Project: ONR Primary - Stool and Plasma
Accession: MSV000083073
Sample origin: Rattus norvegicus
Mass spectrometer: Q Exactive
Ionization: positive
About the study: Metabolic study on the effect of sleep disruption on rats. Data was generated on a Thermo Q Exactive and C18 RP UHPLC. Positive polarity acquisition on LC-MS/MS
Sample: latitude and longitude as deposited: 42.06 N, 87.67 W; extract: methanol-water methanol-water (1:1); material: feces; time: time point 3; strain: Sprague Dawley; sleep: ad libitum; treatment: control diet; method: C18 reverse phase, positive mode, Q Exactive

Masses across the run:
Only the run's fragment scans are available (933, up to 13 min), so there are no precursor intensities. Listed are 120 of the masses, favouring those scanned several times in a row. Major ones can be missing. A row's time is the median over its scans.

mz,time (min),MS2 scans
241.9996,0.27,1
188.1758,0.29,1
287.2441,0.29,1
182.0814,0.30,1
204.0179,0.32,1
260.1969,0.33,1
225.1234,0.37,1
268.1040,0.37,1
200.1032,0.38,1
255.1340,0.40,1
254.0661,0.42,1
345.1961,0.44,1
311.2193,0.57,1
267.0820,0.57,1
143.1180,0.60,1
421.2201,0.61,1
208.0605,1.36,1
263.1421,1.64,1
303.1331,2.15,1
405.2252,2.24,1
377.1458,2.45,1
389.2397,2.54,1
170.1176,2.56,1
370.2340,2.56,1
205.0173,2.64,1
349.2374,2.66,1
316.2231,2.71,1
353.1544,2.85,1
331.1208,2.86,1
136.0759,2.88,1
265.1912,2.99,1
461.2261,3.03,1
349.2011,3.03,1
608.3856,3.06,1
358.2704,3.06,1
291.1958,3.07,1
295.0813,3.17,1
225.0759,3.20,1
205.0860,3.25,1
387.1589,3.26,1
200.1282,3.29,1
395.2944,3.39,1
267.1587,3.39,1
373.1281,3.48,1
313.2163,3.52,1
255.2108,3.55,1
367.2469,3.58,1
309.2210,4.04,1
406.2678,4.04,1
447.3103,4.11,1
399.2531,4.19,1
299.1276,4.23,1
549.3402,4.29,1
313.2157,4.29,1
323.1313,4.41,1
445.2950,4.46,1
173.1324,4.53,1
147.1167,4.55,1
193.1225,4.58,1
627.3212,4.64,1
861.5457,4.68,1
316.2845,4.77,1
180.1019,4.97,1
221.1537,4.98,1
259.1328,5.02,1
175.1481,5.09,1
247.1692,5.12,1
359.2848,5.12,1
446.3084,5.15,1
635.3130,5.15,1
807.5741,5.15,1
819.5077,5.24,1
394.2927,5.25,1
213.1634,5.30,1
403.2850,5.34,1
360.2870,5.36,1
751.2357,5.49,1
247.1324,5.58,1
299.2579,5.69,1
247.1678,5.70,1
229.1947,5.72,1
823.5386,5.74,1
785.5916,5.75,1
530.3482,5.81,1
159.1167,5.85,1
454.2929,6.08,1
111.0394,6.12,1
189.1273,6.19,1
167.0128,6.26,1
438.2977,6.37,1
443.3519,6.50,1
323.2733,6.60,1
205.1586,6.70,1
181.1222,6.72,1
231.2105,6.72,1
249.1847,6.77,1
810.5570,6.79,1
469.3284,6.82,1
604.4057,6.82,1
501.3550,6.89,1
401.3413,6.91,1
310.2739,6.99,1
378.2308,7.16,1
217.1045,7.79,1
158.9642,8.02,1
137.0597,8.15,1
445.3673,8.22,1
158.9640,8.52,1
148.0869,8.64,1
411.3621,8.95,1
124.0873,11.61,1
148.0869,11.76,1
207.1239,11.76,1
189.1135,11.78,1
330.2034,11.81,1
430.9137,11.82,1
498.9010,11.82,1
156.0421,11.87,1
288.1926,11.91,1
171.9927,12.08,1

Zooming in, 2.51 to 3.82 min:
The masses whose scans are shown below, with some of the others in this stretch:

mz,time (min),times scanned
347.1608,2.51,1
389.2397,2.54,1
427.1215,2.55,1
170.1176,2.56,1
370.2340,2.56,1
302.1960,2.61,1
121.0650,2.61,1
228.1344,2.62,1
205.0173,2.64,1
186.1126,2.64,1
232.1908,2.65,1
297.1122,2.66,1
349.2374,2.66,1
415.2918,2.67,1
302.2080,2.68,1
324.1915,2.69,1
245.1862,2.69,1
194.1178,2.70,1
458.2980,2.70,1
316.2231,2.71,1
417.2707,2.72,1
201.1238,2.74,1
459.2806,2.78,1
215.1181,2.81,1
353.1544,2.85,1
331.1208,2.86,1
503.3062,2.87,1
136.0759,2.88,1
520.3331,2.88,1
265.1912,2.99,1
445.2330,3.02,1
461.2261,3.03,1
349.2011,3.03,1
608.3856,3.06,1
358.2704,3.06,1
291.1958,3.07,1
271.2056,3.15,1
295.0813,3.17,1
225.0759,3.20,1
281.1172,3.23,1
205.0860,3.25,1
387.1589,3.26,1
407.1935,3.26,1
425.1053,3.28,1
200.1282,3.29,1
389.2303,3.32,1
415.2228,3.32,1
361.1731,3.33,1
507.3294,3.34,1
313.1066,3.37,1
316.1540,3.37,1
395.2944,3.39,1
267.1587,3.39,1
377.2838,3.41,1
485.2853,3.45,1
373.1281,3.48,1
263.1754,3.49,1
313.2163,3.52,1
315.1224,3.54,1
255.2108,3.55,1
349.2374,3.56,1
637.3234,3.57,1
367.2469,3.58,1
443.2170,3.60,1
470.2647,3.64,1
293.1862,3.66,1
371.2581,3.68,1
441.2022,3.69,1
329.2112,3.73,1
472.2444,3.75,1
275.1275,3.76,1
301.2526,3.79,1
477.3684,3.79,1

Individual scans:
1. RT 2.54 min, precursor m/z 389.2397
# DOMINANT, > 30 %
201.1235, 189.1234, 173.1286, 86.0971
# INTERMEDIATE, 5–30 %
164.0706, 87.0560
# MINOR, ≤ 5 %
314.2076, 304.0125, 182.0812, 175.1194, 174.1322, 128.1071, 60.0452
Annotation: Likely formula C17H32N4O6 ([M+H]+, ion C17H33N4O6+).
Peaks:
- 86.0971: C5H12N+
- 87.0560: C3H7N2O+
- 128.1071: C7H14NO+
- 164.0706: C9H10NO2+
- 173.1286: C8H17N2O2+
- 189.1234: C8H17N2O3+
- 201.1235: C9H17N2O3+
- 314.2076: C15H28N3O4+
Ranked candidates for C17H32N4O6 [M+H]+:
- CC(C)CC(NC(=O)C(N)CO)C(=O)NC(CC(C)C)C(=O)NCC(=O)O (in silico) (0.12)
- CCC(C)C(NC(=O)C(N)CO)C(=O)NC(CC(C)C)C(=O)NCC(=O)O (in silico) (0.03)
- not listed (0.85)

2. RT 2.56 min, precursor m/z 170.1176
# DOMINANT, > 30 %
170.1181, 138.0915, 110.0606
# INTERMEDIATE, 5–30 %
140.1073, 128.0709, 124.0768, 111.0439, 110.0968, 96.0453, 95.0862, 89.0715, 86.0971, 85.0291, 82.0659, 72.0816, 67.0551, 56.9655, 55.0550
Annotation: The ion is C9H16NO2+.
Peaks:
- 55.0550: C4H7+
- 67.0551: C5H7+
- 72.0816: C4H10N+
- 82.0659: C5H8N+
- 85.0291: C4H5O2+
- 86.0971: C5H12N+
- 95.0862: C7H11+
- 96.0453: C5H6NO+
- 110.0606: C6H8NO+
- 110.0968: C7H12N+
- 111.0439: C6H7O2+
- 124.0768: C7H10NO+
- 128.0709: C6H10NO2+
- 138.0915: C8H12NO+
- 140.1073: C8H14NO+
- 170.1181: C9H16NO2+ (precursor)

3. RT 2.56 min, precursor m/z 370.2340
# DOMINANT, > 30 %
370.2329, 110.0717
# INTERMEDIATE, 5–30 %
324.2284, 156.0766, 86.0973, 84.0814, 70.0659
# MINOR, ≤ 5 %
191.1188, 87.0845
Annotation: Best ion formula, uncertain: C18H32N3O5+.
Peaks:
- 70.0659: C4H8N+
- 84.0814: C5H10N+
- 86.0973: C5H12N+
- 110.0717: C5H8N3+
- 156.0766: C6H10N3O2+
- 191.1188: C11H15N2O+
- 324.2284: C17H30N3O3+
- 370.2329: C18H32N3O5+ (precursor)

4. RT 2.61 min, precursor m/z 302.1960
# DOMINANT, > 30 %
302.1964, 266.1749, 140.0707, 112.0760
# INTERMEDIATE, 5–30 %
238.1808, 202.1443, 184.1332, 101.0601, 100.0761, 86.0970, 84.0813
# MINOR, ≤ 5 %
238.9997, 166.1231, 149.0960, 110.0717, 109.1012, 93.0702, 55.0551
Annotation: Likely formula C15H27NO5 ([M+H]+, ion C15H28NO5+).
Peaks:
- 55.0551: C4H7+
- 84.0813: C5H10N+
- 86.0970: C5H12N+
- 93.0702: C7H9+
- 100.0761: C5H10NO+
- 101.0601: C5H9O2+
- 109.1012: C8H13+
- 112.0760: C6H10NO+
- 140.0707: C7H10NO2+
- 149.0960: C10H13O+
- 166.1231: C10H16NO+
- 184.1332: C10H18NO2+
- 202.1443: C10H20NO3+
- 238.1808: C14H24NO2+
- 266.1749: C15H24NO3+
- 302.1964: C15H28NO5+ (precursor)

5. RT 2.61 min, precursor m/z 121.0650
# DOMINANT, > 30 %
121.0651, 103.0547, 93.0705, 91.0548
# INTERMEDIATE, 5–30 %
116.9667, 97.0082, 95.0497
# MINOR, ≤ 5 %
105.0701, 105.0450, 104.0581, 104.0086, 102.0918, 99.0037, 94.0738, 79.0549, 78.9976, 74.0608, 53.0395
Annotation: The ion is C8H9O+.
Peaks:
- 53.0395: C4H5+
- 79.0549: C6H7+
- 91.0548: C7H7+
- 93.0705: C7H9+
- 95.0497: C6H7O+
- 103.0547: C8H7+
- 121.0651: C8H9O+ (precursor)

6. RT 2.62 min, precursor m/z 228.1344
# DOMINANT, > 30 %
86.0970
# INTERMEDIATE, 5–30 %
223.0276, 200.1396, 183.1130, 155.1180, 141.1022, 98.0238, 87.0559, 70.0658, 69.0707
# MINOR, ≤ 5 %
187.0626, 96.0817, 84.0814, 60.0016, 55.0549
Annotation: Best ion formula, uncertain: C10H18N3O3+. Another ion of the same compound would help confirm this.
Peaks:
- 69.0707: C5H9+
- 70.0658: C4H8N+
- 84.0814: C5H10N+
- 86.0970: C5H12N+
- 87.0559: C3H7N2O+
- 96.0817: C6H10N+
- 98.0238: C4H4NO2+
- 141.1022: C7H13N2O+
- 155.1180: C8H15N2O+
- 183.1130: C9H15N2O2+
- 200.1396: C9H18N3O2+

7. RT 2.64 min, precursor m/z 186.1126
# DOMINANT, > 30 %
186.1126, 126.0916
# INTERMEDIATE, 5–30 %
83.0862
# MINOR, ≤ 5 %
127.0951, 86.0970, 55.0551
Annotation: The ion is C9H16NO3+.
Peaks:
- 83.0862: C6H11+
- 86.0970: C5H12N+
- 126.0916: C7H12NO+
- 186.1126: C9H16NO3+ (precursor)

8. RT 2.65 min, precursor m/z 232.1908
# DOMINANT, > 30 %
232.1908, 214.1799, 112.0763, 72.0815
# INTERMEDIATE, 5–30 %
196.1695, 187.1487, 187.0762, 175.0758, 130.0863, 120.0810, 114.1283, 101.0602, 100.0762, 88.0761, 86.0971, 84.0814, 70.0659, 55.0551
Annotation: Likely formula C12H25NO3 ([M+H]+, ion C12H26NO3+).
Peaks:
- 55.0551: C4H7+
- 70.0659: C4H8N+
- 72.0815: C4H10N+
- 84.0814: C5H10N+
- 86.0971: C5H12N+
- 88.0761: C4H10NO+
- 100.0762: C5H10NO+
- 101.0602: C5H9O2+
- 112.0763: C6H10NO+
- 114.1283: C7H16N+
- 120.0810: C8H10N+
- 130.0863: C6H12NO2+
- 196.1695: C12H22NO+
- 214.1799: C12H24NO2+
- 232.1908: C12H26NO3+ (precursor)

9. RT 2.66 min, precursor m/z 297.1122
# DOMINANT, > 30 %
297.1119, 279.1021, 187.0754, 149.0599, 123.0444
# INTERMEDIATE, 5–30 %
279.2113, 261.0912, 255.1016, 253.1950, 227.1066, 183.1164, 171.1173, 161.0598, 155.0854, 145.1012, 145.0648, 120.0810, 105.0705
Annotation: The ion is C18H17O4+.
Peaks:
- 105.0705: C8H9+
- 123.0444: C7H7O2+
- 145.0648: C10H9O+
- 145.1012: C11H13+
- 149.0599: C9H9O2+
- 155.0854: C12H11+
- 161.0598: C10H9O2+
- 183.1164: C14H15+
- 187.0754: C12H11O2+
- 227.1066: C15H15O2+
- 255.1016: C16H15O3+
- 261.0912: C18H13O2+
- 279.1021: C18H15O3+
- 297.1119: C18H17O4+ (precursor)

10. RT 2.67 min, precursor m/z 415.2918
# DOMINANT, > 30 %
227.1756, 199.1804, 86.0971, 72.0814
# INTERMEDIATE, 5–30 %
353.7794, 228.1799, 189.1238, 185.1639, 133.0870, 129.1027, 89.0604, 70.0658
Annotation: Likely formula C20H38N4O5 ([M+H]+, ion C20H39N4O5+).
Peaks:
- 70.0658: C4H8N+
- 72.0814: C4H10N+
- 86.0971: C5H12N+
- 129.1027: C6H13N2O+
- 189.1238: C8H17N2O3+
- 199.1804: C11H23N2O+
- 227.1756: C12H23N2O2+

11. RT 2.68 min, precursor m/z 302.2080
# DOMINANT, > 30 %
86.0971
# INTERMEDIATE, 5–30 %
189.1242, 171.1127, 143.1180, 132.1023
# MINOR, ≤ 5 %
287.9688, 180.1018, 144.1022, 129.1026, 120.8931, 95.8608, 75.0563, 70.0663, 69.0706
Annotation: Likely formula C14H27N3O4 ([M+H]+, ion C14H28N3O4+).
Peaks:
- 86.0971: C5H12N+
- 132.1023: C6H14NO2+
- 143.1180: C7H15N2O+
- 144.1022: C7H14NO2+
- 171.1127: C8H15N2O2+
- 189.1242: C8H17N2O3+
Ranked candidates for C14H27N3O4 [M+H]+:
- Gly-Ile-Ile, CCC(C)C(NC(=O)C(NC(=O)CN)C(C)CC)C(=O)O (0.17)
- Gly-Leu-Ile, CCC(C)C(NC(=O)C(CC(C)C)NC(=O)CN)C(=O)O (0.05)
- Gly-Ile-Leu, CCC(C)C(NC(=O)CN)C(=O)NC(CC(C)C)C(=O)O (0.04)
- not listed (0.74)

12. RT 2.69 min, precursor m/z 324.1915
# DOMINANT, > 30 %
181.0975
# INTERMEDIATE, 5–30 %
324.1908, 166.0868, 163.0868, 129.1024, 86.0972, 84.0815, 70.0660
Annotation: Best ion formula, uncertain: C16H26N3O4+. Another ion of the same compound would help confirm this.
Peaks:
- 70.0660: C4H8N+
- 84.0815: C5H10N+
- 86.0972: C5H12N+
- 129.1024: C6H13N2O+
- 163.0868: C9H11N2O+
- 166.0868: C9H12NO2+
- 181.0975: C9H13N2O2+
- 324.1908: C16H26N3O4+ (precursor)

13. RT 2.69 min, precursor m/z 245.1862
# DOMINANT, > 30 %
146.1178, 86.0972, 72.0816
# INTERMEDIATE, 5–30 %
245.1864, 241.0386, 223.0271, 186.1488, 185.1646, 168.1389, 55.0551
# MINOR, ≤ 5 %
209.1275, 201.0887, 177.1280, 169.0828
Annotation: Likely formula C12H24N2O3 ([M+H]+, ion C12H25N2O3+).
Peaks:
- 55.0551: C4H7+
- 72.0816: C4H10N+
- 86.0972: C5H12N+
- 146.1178: C7H16NO2+
- 168.1389: C10H18NO+
- 185.1646: C10H21N2O+
- 186.1488: C10H20NO2+
- 245.1864: C12H25N2O3+ (precursor)

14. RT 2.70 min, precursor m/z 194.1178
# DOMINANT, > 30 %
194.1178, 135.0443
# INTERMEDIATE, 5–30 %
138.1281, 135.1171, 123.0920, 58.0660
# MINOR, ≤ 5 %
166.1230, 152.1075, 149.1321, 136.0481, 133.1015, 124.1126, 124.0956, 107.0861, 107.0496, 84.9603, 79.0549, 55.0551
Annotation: The ion is C11H16NO2+.
Peaks:
- 55.0551: C4H7+
- 58.0660: C3H8N+
- 79.0549: C6H7+
- 107.0496: C7H7O+
- 107.0861: C8H11+
- 124.1126: C8H14N+
- 133.1015: C10H13+
- 135.0443: C8H7O2+
- 135.1171: C10H15+
- 138.1281: C9H16N+
- 152.1075: C9H14NO+
- 166.1230: C10H16NO+
- 194.1178: C11H16NO2+ (precursor)

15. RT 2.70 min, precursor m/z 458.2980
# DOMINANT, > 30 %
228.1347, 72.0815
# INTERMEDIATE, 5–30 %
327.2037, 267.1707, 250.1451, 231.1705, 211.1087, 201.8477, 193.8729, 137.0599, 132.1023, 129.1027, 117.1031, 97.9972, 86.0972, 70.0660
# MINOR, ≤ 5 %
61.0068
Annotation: Likely formula C21H39N5O6 ([M+H]+, ion C21H40N5O6+).
Peaks:
- 70.0660: C4H8N+
- 72.0815: C4H10N+
- 86.0972: C5H12N+
- 117.1031: C5H13N2O+
- 129.1027: C6H13N2O+
- 132.1023: C6H14NO2+
- 137.0599: C8H9O2+
- 211.1087: C10H15N2O3+
- 228.1347: C10H18N3O3+
- 231.1705: C11H23N2O3+
- 250.1451: C14H20NO3+
- 267.1707: C14H23N2O3+
- 327.2037: C15H27N4O4+
Ranked candidates for C21H39N5O6 [M+H]+:
- CC(C)CC(NC(=O)C(NC(=O)C(CCC(N)=O)NC(=O)C(N)C(C)C)C(C)C)C(=O)O (in silico) (0.07)
- CCC(C)C(NC(=O)C(NC(=O)C(CCC(N)=O)NC(=O)C(N)C(C)C)C(C)C)C(=O)O (in silico) (0.03)
- not listed (0.90)

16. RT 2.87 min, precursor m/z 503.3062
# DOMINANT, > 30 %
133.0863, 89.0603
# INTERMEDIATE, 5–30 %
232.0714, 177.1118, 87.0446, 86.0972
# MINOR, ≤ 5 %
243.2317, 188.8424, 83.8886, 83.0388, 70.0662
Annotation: [M+H]+ of C22H46O12: undecaethylene glycol, OCCOCCOCCOCCOCCOCCOCCOCCOCCOCCOCCO.
Peaks:
- 87.0446: C4H7O2+
- 89.0603: C4H9O2+ (*CCOCCO)
- 133.0863: C6H13O3+ (*CCOCCOCCO)
- 177.1118: C8H17O4+ (*CCOCCOCCOCCO)
Ranked candidates for C22H46O12 [M+H]+:
- undecaethylene glycol, OCCOCCOCCOCCOCCOCCOCCOCCOCCOCCOCCO (0.92)
- not listed (0.08)

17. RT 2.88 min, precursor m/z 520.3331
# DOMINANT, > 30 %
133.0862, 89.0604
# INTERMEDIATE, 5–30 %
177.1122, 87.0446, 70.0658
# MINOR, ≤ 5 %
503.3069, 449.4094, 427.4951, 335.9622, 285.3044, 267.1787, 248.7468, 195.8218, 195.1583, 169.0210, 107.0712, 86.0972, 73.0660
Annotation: Comes out with scan 16, and together they fit one molecule, C22H46O12, as [M+H]+ there and [M+NH4]+ here. So this ion is probably C22H50NO12+.
Peaks:
- 87.0446: C4H7O2+
- 89.0604: C4H9O2+
- 133.0862: C6H13O3+
- 177.1122: C8H17O4+
- 503.3069: C22H47O12+

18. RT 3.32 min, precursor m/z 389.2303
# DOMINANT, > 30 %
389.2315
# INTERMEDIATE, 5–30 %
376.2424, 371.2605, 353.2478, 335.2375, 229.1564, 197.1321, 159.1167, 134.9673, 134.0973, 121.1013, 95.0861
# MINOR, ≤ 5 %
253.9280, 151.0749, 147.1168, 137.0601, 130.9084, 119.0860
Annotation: Fragments with one fitting formula: 159.1167 C12H15+, 147.1168 C11H15+, 134.0973 C9H12N+, 121.1013 C9H13+, 119.0860 C9H11+, 95.0861 C7H11+. Formula: undetermined. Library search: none.

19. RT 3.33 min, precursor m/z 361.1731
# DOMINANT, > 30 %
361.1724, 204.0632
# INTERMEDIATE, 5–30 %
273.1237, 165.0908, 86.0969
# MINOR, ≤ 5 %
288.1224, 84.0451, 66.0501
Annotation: Best ion formula, uncertain: C17H26N2NaO5+. A better scan would help confirm this.
Peaks:
- 84.0451: C4H6NO+
- 86.0969: C5H12N+
- 165.0908: C10H13O2+
- 204.0632: C9H11NNaO3+
- 273.1237: C15H17N2O3+
- 288.1224: C14H19NNaO4+
- 361.1724: C17H26N2NaO5+ (precursor)

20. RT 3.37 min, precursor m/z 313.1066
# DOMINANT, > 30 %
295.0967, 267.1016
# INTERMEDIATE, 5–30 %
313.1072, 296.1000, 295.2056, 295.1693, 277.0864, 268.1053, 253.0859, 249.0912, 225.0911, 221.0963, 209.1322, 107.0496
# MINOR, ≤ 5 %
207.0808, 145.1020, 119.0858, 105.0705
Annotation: Likely formula C18H16O5 ([M+H]+, ion C18H17O5+).
Peaks:
- 105.0705: C8H9+
- 107.0496: C7H7O+
- 119.0858: C9H11+
- 145.1020: C11H13+
- 207.0808: C15H11O+
- 221.0963: C16H13O+
- 225.0911: C15H13O2+
- 249.0912: C17H13O2+
- 253.0859: C16H13O3+
- 267.1016: C17H15O3+
- 277.0864: C18H13O3+
- 295.0967: C18H15O4+
- 313.1072: C18H17O5+ (precursor)

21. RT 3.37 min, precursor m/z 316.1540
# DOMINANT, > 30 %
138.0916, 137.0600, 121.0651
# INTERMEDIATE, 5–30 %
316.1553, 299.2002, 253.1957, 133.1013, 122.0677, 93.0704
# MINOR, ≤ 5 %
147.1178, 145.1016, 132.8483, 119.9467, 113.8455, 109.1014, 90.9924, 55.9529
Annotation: Likely formula C18H21NO4 ([M+H]+, ion C18H22NO4+).
Peaks:
- 93.0704: C7H9+
- 109.1014: C8H13+
- 121.0651: C8H9O+
- 133.1013: C10H13+
- 137.0600: C8H9O2+
- 138.0916: C8H12NO+
- 145.1016: C11H13+
- 147.1178: C11H15+
- 316.1553: C18H22NO4+ (precursor)
Ranked candidates for C18H21NO4 [M+H]+:
- n-dihydroferuloyltyramine, COc1cc(CCC(=O)NCCc2ccc(O)cc2)ccc1O (0.46)
- not listed (0.54)

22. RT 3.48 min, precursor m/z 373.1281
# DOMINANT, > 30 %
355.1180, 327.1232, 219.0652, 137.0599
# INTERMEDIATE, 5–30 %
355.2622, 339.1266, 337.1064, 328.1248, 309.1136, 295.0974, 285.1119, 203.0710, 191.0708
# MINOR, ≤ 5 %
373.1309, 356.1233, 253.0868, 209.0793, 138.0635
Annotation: Likely formula C20H20O7 ([M+H]+, ion C20H21O7+).
Peaks:
- 137.0599: C8H9O2+
- 191.0708: C11H11O3+
- 203.0710: C12H11O3+
- 219.0652: C12H11O4+
- 253.0868: C16H13O3+
- 285.1119: C17H17O4+
- 295.0974: C18H15O4+
- 309.1136: C19H17O4+
- 327.1232: C19H19O5+
- 355.1180: C20H19O6+
- 373.1309: C20H21O7+ (precursor)

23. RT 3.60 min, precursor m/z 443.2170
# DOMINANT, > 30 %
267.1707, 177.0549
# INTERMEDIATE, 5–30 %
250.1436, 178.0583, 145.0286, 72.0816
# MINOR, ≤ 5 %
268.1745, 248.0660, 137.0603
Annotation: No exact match. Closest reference: Diferuloyl putrescine, COc1cc(C=CC(=O)NCCCCNC(=O)C=Cc2ccc(O)c(OC)c2)ccc1O ([M+H]+ 441.2020), shifted by +2.0157 (+H2). So [M+H]+ of C24H30N2O6. Probably two more hydrogens (a reduced form); the site is not known. Treat the relationship as a lead only.
Peaks:
- 145.0286: C9H5O2+
- 177.0549: C10H9O3+
- 250.1436: C14H20NO3+
- 267.1707: C14H23N2O3+

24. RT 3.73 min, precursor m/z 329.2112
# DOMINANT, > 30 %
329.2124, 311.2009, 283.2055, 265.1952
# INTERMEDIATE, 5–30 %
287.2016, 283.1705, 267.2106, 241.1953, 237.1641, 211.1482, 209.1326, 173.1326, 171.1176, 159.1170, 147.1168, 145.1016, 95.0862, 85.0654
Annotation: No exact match. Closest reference: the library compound, CC1(C(=O)O)CCCC2(C)C1CCC13CC(CCC21)C1(CO)OC31 ([M+H-H2O]+ 317.2111), shifted by +12.0000 (+C). Ion formula C21H29O3+. The link is tentative.
Peaks:
- 95.0862: C7H11+
- 145.1016: C11H13+
- 147.1168: C11H15+
- 159.1170: C12H15+
- 171.1176: C13H15+
- 173.1326: C13H17+
- 209.1326: C16H17+
- 211.1482: C16H19+
- 237.1641: C18H21+
- 241.1953: C18H25+
- 265.1952: C20H25+
- 283.2055: C20H27O+
- 287.2016: C19H27O2+
- 311.2009: C21H27O2+
- 329.2124: C21H29O3+ (precursor)

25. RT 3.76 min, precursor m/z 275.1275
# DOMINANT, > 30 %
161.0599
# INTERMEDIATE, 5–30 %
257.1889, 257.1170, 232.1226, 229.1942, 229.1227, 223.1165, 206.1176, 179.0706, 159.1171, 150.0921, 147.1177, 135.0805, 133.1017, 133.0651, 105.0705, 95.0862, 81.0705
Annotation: The ion is C16H19O4+.
Peaks:
- 81.0705: C6H9+
- 95.0862: C7H11+
- 105.0705: C8H9+
- 133.0651: C9H9O+
- 133.1017: C10H13+
- 135.0805: C9H11O+
- 147.1177: C11H15+
- 159.1171: C12H15+
- 161.0599: C10H9O2+
- 179.0706: C10H11O3+
- 229.1227: C15H17O2+
- 257.1170: C16H17O3+

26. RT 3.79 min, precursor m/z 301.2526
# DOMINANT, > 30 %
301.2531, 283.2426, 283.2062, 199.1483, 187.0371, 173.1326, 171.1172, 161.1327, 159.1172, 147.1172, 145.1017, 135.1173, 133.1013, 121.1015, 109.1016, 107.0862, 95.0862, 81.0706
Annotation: The ion is C21H33O+.
Peaks:
- 81.0706: C6H9+
- 95.0862: C7H11+
- 107.0862: C8H11+
- 109.1016: C8H13+
- 121.1015: C9H13+
- 133.1013: C10H13+
- 135.1173: C10H15+
- 145.1017: C11H13+
- 147.1172: C11H15+
- 159.1172: C12H15+
- 161.1327: C12H17+
- 171.1172: C13H15+
- 173.1326: C13H17+
- 199.1483: C15H19+
- 283.2426: C21H31+
- 301.2531: C21H33O+ (precursor)
Ranked candidates for C21H32O [M+H]+:
- Allylestrenol, C=CCC1(O)CCC2C3CCC4=CCCCC4C3CCC21C (0.32)
- CCC1=CCC2C3CC=C4CC(O)CCC4(C)C3CCC12C (0.14)
- CC=C1CCC2C3CC=C4CC(O)CCC4(C)C3CC(C)C12 (0.03)
- not listed (0.51)

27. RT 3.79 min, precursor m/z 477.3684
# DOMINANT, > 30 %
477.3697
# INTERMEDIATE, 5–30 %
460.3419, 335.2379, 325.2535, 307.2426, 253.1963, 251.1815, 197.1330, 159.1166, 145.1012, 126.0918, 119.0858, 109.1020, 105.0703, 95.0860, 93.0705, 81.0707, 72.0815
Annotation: Likely formula C28H48N2O4 ([M+H]+, ion C28H49N2O4+).
Peaks:
- 72.0815: C4H10N+
- 81.0707: C6H9+
- 93.0705: C7H9+
- 95.0860: C7H11+
- 105.0703: C8H9+
- 109.1020: C8H13+
- 119.0858: C9H11+
- 126.0918: C7H12NO+
- 145.1012: C11H13+
- 159.1166: C12H15+
- 197.1330: C15H17+
- 253.1963: C19H25+
- 460.3419: C28H46NO4+
- 477.3697: C28H49N2O4+ (precursor)
Ranked candidates for C28H48N2O4 [M+H]+:
- CC(C=CC(=O)NCCCCN)C1CCC2C3C(O)C(O)C4CC(O)CCC4(C)C3CCC12C (in silico) (0.08)
- CC(=CCC(=O)NCCCCN)C1CCC2C3C(O)CC4CC(O)CCC4(C)C3CC(O)C12C (in silico) (0.04)
- not listed (0.88)

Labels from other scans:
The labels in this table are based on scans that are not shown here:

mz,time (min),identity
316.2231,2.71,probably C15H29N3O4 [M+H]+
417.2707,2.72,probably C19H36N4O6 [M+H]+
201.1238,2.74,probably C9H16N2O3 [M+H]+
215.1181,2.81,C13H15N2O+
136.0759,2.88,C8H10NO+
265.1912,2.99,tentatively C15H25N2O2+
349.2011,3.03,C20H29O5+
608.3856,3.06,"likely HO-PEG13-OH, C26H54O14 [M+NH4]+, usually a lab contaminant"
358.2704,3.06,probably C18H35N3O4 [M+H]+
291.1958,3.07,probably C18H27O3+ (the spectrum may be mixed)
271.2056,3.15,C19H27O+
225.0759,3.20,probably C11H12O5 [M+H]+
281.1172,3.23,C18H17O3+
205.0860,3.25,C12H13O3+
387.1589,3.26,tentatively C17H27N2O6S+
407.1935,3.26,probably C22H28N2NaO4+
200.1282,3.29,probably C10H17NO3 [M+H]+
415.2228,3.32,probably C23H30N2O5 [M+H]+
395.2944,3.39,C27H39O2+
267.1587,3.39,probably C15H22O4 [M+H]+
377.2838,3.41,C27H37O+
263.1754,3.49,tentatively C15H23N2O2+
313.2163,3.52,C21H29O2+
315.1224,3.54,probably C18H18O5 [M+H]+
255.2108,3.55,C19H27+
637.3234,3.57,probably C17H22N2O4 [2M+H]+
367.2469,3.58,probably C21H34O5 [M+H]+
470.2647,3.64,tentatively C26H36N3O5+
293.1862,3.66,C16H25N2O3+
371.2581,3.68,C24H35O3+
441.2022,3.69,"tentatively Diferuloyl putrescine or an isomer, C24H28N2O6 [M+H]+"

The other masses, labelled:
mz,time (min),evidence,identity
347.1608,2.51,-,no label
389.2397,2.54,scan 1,probably C17H32N4O6 [M+H]+
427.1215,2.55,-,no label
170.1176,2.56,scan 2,C9H16NO2+
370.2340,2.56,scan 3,tentatively C18H32N3O5+
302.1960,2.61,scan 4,probably C15H27NO5 [M+H]+
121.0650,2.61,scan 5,C8H9O+
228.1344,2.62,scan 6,tentatively C10H18N3O3+
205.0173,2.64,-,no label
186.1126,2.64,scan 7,C9H16NO3+
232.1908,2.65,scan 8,probably C12H25NO3 [M+H]+
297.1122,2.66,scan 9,C18H17O4+
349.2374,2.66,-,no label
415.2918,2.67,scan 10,probably C20H38N4O5 [M+H]+
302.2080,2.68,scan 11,probably C14H27N3O4 [M+H]+
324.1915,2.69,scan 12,tentatively C16H26N3O4+
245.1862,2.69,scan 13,probably C12H24N2O3 [M+H]+
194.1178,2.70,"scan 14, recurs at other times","C11H16NO2+ (perhaps background, or a peak's tail)"
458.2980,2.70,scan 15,probably C21H39N5O6 [M+H]+
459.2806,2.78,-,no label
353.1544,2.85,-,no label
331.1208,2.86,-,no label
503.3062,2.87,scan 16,"undecaethylene glycol, C22H46O12 [M+H]+, usually a lab contaminant"
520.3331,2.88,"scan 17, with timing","probably [M+NH4]+ of the molecule that gives 503.3062 (undecaethylene glycol), usually a lab contaminant"
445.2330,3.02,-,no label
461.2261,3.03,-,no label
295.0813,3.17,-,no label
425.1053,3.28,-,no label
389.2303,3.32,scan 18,no label
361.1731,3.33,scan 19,tentatively C17H26N2NaO5+
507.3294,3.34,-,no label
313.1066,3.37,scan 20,probably C18H16O5 [M+H]+
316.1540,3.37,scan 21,probably C18H21NO4 [M+H]+
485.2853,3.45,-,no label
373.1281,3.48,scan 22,probably C20H20O7 [M+H]+
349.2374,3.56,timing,probably [M+H-H2O]+ of the molecule that gives 367.2469 (C21H34O5)
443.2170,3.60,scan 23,probably C24H30N2O6 [M+H]+
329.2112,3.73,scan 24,C21H29O3+
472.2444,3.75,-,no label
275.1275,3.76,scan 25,C16H19O4+
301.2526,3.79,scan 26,C21H33O+
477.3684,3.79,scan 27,probably C28H48N2O4 [M+H]+

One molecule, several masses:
- At 2.87 min, 2 masses probably come from one molecule, undecaethylene glycol (C22H46O12), usually a lab contaminant: 503.3062 [M+H]+ and 520.3331 [M+NH4]+.
- At 3.58 min, 2 masses probably come from one molecule, C21H34O5: 367.2469 [M+H]+ and 349.2374 [M+H-H2O]+.